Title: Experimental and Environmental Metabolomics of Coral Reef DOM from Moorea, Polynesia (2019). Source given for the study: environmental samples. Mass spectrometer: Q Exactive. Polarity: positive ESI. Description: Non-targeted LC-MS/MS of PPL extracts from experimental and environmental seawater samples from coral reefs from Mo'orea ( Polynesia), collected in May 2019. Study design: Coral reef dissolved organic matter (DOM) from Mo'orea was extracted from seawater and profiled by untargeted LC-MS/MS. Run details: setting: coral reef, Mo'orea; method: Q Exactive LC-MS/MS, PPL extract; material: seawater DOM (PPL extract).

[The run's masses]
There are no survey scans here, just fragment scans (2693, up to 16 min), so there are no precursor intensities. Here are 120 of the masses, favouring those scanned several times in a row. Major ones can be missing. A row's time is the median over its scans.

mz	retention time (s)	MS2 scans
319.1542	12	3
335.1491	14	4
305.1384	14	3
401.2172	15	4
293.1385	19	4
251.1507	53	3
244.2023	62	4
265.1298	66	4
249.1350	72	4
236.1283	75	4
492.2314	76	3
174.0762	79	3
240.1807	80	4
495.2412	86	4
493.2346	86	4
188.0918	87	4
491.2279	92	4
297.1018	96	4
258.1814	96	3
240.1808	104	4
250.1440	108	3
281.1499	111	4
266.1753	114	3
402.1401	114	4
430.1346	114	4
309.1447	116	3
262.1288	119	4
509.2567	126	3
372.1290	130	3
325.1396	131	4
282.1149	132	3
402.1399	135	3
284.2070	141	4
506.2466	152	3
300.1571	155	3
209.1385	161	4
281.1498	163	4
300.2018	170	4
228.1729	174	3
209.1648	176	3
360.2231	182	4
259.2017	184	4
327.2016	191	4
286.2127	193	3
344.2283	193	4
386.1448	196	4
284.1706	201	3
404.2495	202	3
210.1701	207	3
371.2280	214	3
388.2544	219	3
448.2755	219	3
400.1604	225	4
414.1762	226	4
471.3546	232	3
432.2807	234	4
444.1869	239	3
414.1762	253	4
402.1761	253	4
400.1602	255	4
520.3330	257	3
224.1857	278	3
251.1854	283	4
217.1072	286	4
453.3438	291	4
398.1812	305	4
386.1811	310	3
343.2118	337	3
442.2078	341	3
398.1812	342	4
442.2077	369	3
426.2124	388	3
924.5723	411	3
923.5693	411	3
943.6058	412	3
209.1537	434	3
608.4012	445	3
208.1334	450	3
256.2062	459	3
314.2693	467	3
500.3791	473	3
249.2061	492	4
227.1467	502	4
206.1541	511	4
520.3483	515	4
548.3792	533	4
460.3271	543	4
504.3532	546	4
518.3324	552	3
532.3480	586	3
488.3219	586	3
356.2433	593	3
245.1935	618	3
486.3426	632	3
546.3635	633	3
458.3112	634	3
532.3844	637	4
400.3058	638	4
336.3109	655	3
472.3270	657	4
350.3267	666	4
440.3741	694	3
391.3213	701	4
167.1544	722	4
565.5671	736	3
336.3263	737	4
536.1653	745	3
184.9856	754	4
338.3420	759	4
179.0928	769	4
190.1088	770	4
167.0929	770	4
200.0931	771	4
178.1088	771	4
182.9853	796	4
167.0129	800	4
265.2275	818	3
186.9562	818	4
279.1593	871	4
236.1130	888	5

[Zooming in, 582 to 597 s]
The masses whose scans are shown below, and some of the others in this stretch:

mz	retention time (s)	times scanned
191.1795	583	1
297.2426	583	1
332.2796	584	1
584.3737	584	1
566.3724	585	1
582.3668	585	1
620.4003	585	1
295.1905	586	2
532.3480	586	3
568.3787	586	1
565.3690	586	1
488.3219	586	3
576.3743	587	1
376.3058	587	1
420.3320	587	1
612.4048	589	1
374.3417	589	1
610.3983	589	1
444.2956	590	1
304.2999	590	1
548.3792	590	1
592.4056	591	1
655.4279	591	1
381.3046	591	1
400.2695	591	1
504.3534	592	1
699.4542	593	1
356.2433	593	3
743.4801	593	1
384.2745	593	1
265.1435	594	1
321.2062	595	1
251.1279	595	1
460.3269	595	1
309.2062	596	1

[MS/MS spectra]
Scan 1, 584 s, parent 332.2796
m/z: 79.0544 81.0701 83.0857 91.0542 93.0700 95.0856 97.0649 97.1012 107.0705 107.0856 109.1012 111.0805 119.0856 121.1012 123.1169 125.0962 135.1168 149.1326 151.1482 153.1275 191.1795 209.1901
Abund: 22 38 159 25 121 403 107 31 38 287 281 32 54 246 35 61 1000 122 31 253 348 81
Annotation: C18H38NO4+; most likely C18H34O4 as [M+NH4]+. No structure assigned.
Peak formulas, by exact mass:
83.0857 C6H11+
93.0700 C7H9+
95.0856 C7H11+
97.0649 C6H9O+
107.0856 C8H11+
109.1012 C8H13+
119.0856 C9H11+
121.1012 C9H13+
125.0962 C8H13O+
135.1168 C10H15+
149.1326 C11H17+
153.1275 C10H17O+
Ranked candidates for C18H34O4 [M+NH4]+:
CC(C)CC(C)(C#CC(C)(CC(C)C)OCCO)OCCO 0.29
not listed 0.71

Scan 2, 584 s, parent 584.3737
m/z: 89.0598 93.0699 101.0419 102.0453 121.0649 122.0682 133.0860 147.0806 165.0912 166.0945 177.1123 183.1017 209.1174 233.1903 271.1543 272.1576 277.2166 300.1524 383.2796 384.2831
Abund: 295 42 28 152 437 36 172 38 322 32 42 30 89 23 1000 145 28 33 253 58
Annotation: By mass alone: 133.0860 C6H13O3+, 121.0649 C8H9O+, 89.0598 C4H9O2+.

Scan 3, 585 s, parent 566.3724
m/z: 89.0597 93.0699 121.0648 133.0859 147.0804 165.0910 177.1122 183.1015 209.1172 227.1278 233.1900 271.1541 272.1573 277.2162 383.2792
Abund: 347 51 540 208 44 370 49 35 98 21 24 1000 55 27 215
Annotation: By mass alone: 133.0859 C6H13O3+, 121.0648 C8H9O+, 93.0699 C7H9+, 89.0597 C4H9O2+. Tentative formulas, best first: C28H56NO8S+, score 0.12.

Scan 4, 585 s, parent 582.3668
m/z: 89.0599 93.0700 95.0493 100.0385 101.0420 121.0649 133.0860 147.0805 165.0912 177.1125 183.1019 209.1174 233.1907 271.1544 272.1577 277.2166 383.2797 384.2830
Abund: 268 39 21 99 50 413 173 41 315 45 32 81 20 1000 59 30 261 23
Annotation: By mass alone: 133.0860 C6H13O3+, 121.0649 C8H9O+, 89.0599 C4H9O2+.

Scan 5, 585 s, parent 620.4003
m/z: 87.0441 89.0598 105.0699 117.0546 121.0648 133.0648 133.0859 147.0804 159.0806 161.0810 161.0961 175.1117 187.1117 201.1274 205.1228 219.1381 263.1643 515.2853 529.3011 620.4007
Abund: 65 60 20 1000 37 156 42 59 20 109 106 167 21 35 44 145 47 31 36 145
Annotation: Tentative formulas, best first: C31H58NO11+, score 0.72. The first would be C31H54O11 as [M+NH4]+. Assuming C31H58NO11+: assigned ions: 263.1643 C16H23O3+, 219.1381 C14H19O2+, 205.1228 C13H17O2+, 175.1117 C12H15O+, 161.0961 C11H13O+, 161.0810 C7H13O4+, 147.0804 C10H11O+, 133.0859 C6H13O3+, 133.0648 C9H9O+, 117.0546 C5H9O3+, 89.0598 C4H9O2+, 87.0441 C4H7O2+.

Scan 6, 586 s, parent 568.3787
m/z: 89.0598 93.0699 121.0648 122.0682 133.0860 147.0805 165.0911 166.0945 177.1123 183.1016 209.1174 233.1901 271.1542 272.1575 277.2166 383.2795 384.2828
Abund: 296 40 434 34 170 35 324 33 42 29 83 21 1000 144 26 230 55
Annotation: By mass alone: 133.0860 C6H13O3+, 121.0648 C8H9O+, 89.0598 C4H9O2+.

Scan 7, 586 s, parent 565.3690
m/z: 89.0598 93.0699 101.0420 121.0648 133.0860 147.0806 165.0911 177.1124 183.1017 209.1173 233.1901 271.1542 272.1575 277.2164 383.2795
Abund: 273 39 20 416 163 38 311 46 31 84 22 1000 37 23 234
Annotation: By mass alone: 133.0860 C6H13O3+, 121.0648 C8H9O+, 89.0598 C4H9O2+. Tentative formulas, best first: C27H53N2O10+, score 0.39.

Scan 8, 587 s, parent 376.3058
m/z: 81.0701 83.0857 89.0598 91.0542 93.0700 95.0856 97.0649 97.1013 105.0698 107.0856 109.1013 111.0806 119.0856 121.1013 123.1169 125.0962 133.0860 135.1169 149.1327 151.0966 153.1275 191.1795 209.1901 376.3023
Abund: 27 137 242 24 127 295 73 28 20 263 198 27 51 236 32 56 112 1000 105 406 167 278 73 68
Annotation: C20H42NO5+; most likely C20H38O5 as [M+NH4]+. No structure assigned.
Peak formulas, by exact mass:
83.0857 C6H11+
93.0700 C7H9+
95.0856 C7H11+
97.0649 C6H9O+
107.0856 C8H11+
109.1013 C8H13+
119.0856 C9H11+
121.1013 C9H13+
125.0962 C8H13O+
135.1169 C10H15+
149.1327 C11H17+
151.0966 C6H15O4+
153.1275 C10H17O+
191.1795 C14H23+
376.3023 C20H42NO5+ (precursor)

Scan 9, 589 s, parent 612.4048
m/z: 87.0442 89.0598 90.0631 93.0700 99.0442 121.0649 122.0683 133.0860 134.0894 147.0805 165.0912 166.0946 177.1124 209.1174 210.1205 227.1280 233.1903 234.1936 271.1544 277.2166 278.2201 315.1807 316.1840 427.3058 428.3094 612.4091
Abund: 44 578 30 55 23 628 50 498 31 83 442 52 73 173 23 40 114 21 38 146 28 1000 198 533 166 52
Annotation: By mass alone: 133.0860 C6H13O3+, 121.0649 C8H9O+, 93.0700 C7H9+, 89.0598 C4H9O2+. Tentative formulas, best first: C33H59NO7P+, score 0.16.

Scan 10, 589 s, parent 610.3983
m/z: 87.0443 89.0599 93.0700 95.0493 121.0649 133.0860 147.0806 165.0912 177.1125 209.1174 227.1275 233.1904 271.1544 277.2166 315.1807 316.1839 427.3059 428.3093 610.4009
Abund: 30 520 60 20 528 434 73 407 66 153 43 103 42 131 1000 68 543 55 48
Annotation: By mass alone: 133.0860 C6H13O3+, 121.0649 C8H9O+, 93.0700 C7H9+, 89.0599 C4H9O2+.

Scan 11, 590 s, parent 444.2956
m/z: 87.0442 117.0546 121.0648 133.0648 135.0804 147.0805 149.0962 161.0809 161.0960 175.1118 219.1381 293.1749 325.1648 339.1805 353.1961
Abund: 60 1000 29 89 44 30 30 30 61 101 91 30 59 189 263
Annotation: C23H42NO7+; most likely C23H38O7 as [M+NH4]+. No structure assigned. A better scan would help confirm this.
Peak formulas, by exact mass:
87.0442 C4H7O2+
117.0546 C5H9O3+
133.0648 C9H9O+
135.0804 C9H11O+
161.0960 C11H13O+
175.1118 C12H15O+
219.1381 C14H19O2+

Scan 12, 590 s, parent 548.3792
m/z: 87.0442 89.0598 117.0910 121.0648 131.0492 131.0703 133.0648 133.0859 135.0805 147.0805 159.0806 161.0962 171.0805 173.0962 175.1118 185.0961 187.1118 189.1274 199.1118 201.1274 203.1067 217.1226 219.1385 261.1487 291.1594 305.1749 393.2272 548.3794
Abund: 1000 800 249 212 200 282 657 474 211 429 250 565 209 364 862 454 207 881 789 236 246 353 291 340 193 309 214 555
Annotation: Tentative formulas, best first: C28H54NO9+, score 0.81. Assuming C28H54NO9+: assigned ions: 291.1594 C17H23O4+, 261.1487 C16H21O3+, 219.1385 C14H19O2+, 217.1226 C14H17O2+, 203.1067 C13H15O2+, 201.1274 C14H17O+, 199.1118 C14H15O+, 189.1274 C13H17O+, 187.1118 C13H15O+, 185.0961 C13H13O+, 175.1118 C12H15O+, 173.0962 C12H13O+, 171.0805 C12H11O+, 161.0962 C11H13O+, 159.0806 C11H11O+, 147.0805 C10H11O+, 135.0805 C9H11O+, 133.0859 C6H13O3+, 133.0648 C9H9O+, 131.0703 C6H11O3+, 131.0492 C9H7O+, 121.0648 C8H9O+, 117.0910 C6H13O2+, 89.0598 C4H9O2+, 87.0442 C4H7O2+.

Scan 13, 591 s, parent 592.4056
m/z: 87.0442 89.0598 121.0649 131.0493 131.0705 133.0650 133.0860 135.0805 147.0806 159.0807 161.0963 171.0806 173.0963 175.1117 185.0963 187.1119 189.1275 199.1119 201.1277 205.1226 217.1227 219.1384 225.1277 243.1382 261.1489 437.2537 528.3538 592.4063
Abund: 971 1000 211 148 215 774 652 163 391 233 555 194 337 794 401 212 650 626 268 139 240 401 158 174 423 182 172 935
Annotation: C30H58NO10+; most likely C30H54O10 as [M+NH4]+. No structure assigned. A better scan would help confirm this.
Peak formulas, by exact mass:
87.0442 C4H7O2+
89.0598 C4H9O2+
121.0649 C8H9O+
131.0493 C9H7O+
131.0705 C6H11O3+
133.0650 C9H9O+
133.0860 C6H13O3+
135.0805 C9H11O+
147.0806 C10H11O+
159.0807 C11H11O+
161.0963 C11H13O+
171.0806 C12H11O+
173.0963 C12H13O+
175.1117 C12H15O+
185.0963 C13H13O+
187.1119 C13H15O+
189.1275 C13H17O+
199.1119 C14H15O+
201.1277 C14H17O+
205.1226 C13H17O2+
217.1227 C14H17O2+
219.1384 C14H19O2+
225.1277 C16H17O+
243.1382 C16H19O2+
261.1489 C16H21O3+
528.3538 C28H50NO8+
592.4063 C30H58NO10+ (precursor)

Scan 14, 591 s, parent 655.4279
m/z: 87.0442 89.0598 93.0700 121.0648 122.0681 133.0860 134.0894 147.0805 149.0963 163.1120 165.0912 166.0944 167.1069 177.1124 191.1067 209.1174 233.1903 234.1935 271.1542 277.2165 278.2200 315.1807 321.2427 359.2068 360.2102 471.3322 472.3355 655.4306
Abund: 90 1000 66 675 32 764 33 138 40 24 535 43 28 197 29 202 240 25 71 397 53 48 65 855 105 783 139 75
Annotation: Tentative formulas, best first: C33H59N4O9+, score 0.73. The first would be C33H58N4O9 as [M+H]+. Assuming C33H59N4O9+: assigned product ions: 471.3322 C26H47O7+, 321.2427 C20H33O3+, 277.2165 C18H29O2+, 271.1542 C14H23O5+, 233.1903 C16H25O+, 209.1174 C12H17O3+, 165.0912 C10H13O2+, 149.0963 C10H13O+, 147.0805 C10H11O+, 121.0648 C8H9O+, 93.0700 C7H9+, 87.0442 C4H7O2+.

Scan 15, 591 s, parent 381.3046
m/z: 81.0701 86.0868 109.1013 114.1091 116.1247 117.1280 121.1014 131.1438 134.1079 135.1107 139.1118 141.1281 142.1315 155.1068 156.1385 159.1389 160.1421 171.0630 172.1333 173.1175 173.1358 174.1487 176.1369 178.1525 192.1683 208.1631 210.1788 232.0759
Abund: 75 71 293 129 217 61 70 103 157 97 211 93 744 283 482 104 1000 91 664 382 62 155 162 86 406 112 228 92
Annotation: By mass alone: 173.1175 C9H17O3+, 172.1333 C9H18NO2+, 156.1385 C9H18NO+, 155.1068 C9H15O2+, 141.1281 C9H17O+, 139.1118 C9H15O+, 131.1438 C8H19O+, 121.1014 C9H13+, 109.1013 C8H13+, 81.0701 C6H9+.

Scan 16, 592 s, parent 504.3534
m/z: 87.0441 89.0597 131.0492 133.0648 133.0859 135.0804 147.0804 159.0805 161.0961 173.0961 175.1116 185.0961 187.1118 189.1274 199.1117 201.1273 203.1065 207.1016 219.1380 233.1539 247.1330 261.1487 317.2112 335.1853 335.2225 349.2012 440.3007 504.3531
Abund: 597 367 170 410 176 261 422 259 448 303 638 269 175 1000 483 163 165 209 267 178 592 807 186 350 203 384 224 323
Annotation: Tentative composition C26H50NO8+. The call may need more than this one scan.
Peak formulas, by exact mass:
87.0441 C4H7O2+
89.0597 C4H9O2+
131.0492 C9H7O+
133.0648 C9H9O+
133.0859 C6H13O3+
135.0804 C9H11O+
147.0804 C10H11O+
159.0805 C11H11O+
161.0961 C11H13O+
173.0961 C12H13O+
175.1116 C12H15O+
185.0961 C13H13O+
187.1118 C13H15O+
189.1274 C13H17O+
199.1117 C14H15O+
201.1273 C14H17O+
203.1065 C13H15O2+
207.1016 C12H15O3+
219.1380 C14H19O2+
233.1539 C15H21O2+
247.1330 C15H19O3+
261.1487 C16H21O3+
440.3007 C24H42NO6+
504.3531 C26H50NO8+ (precursor)

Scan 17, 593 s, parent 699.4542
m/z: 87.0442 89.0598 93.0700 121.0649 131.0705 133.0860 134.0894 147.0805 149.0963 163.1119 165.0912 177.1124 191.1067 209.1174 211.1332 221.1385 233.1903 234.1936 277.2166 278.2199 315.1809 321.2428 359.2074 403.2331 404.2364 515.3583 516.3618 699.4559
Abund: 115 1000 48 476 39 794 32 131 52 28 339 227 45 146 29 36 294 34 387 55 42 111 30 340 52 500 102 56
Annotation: By mass alone: 149.0963 C10H13O+, 133.0860 C6H13O3+, 121.0649 C8H9O+, 89.0598 C4H9O2+, 87.0442 C4H7O2+. Tentative formulas, best first: C35H63N4O10+, score 0.39.

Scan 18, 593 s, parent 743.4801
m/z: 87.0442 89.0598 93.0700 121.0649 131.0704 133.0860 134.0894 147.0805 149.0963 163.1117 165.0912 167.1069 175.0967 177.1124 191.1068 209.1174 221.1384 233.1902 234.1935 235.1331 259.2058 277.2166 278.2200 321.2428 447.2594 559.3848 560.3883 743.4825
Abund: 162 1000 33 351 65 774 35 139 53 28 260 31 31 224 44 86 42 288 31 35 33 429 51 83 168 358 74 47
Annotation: By mass alone: 149.0963 C10H13O+, 133.0860 C6H13O3+, 131.0704 C6H11O3+, 121.0649 C8H9O+, 89.0598 C4H9O2+, 87.0442 C4H7O2+. Tentative formulas, best first: C37H67N4O11+, score 0.17.

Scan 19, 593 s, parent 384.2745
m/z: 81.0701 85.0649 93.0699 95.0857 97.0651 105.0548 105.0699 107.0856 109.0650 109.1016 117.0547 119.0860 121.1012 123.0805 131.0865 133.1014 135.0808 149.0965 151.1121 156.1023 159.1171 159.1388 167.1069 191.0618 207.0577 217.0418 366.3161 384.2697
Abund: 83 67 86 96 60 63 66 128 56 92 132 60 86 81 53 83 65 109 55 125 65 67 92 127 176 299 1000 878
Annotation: The ion is C21H38NO5+. A better scan would help confirm this.

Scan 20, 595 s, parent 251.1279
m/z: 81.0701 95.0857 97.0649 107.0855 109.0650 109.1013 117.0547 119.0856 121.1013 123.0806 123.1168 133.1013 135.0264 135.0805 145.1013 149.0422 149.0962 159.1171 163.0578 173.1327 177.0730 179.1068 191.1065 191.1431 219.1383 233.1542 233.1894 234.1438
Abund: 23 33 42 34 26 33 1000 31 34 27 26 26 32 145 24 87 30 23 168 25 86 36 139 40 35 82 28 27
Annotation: C14H19O4+; most likely C14H18O4 as [M+H]+. No structure assigned.
Peak formulas, by exact mass:
97.0649 C6H9O+
117.0547 C5H9O3+
135.0805 C9H11O+
191.1065 C12H15O2+ (C2H4O2 lost)
Ranked candidates for C14H18O4 [M+H]+:
(2-benzyl-2-methyl-1,3-dioxolan-4-yl)methyl acetate, CC(=O)OCC1COC(C)(Cc2ccccc2)O1 0.09
[2-(1-phenylethyl)-1,3-dioxolan-4-yl]methyl acetate, CC(=O)OCC1COC(C(C)c2ccccc2)O1 0.05
COC(=O)CC1COC(C)(c2ccccc2C)O1 0.05
not listed 0.81

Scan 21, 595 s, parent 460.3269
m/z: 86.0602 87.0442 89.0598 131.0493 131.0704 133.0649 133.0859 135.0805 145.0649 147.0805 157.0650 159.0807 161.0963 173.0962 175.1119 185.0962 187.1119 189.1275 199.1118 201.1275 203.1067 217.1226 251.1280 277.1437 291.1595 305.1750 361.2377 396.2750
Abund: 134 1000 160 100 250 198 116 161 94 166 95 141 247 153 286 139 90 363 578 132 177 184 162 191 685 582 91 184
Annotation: Tentative composition C24H46NO7+. Another ion of the same compound would help confirm this.
Peak formulas, by exact mass:
86.0602 C4H8NO+
87.0442 C4H7O2+
131.0493 C9H7O+
131.0704 C6H11O3+
133.0649 C9H9O+
135.0805 C9H11O+
145.0649 C10H9O+
147.0805 C10H11O+
157.0650 C11H9O+
159.0807 C11H11O+
161.0963 C11H13O+
173.0962 C12H13O+
175.1119 C12H15O+
185.0962 C13H13O+
187.1119 C13H15O+
189.1275 C13H17O+
199.1118 C14H15O+
201.1275 C14H17O+
203.1067 C13H15O2+
217.1226 C14H17O2+
251.1280 C14H19O4+
361.2377 C22H33O4+
396.2750 C22H38NO5+

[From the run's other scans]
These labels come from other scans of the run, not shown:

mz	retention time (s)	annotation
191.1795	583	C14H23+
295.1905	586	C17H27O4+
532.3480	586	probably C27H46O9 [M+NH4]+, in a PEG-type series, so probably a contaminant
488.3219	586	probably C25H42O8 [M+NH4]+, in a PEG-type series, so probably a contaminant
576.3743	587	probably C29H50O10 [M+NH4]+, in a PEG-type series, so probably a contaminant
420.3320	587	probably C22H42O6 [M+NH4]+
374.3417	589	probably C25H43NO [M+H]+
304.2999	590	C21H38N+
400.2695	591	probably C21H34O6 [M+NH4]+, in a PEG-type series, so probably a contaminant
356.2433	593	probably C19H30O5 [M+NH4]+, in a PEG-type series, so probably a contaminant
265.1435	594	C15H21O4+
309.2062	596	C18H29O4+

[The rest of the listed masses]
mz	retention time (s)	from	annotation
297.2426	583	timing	probably [M+H-H2O]+ of the molecule that gives 332.2796 (C18H34O4)
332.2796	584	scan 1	probably C18H34O4 [M+NH4]+
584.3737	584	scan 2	unknown
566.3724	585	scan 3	unknown
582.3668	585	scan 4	unknown
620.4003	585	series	probably an ethoxylated polymer, one of a series with steps of C2H4O
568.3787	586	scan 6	unknown
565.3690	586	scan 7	unknown
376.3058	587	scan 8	probably C20H38O5 [M+NH4]+
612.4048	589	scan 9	unknown
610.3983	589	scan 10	unknown
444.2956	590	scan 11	probably C23H38O7 [M+NH4]+, in a PEG-type series, so probably a contaminant
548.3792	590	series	probably an ethoxylated polymer, one of a series with steps of C2H4O
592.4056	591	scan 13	probably C30H54O10 [M+NH4]+, in a PEG-type series, so probably a contaminant
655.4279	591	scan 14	unknown
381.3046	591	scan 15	unknown
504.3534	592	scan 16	tentatively C26H50NO8+, in a PEG-type series, so probably a contaminant
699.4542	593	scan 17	unknown
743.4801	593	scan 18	unknown
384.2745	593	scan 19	probably C21H38NO5+
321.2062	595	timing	probably [M+H-H2O]+ of the molecule that gives 356.2433 (C19H30O5), in a PEG-type series, so probably a contaminant
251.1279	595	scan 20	probably C14H18O4 [M+H]+
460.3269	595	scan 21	tentatively C24H46NO7+, in a PEG-type series, so probably a contaminant

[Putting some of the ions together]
- At 584 s, 2 masses probably come from one molecule, C18H34O4: 332.2796 [M+NH4]+ and 297.2426 [M+H-H2O]+.
- At 593 s, 2 masses probably come from one molecule, C19H30O5, in a PEG-type series, so probably a contaminant: 356.2433 [M+NH4]+ and 321.2062 [M+H-H2O]+.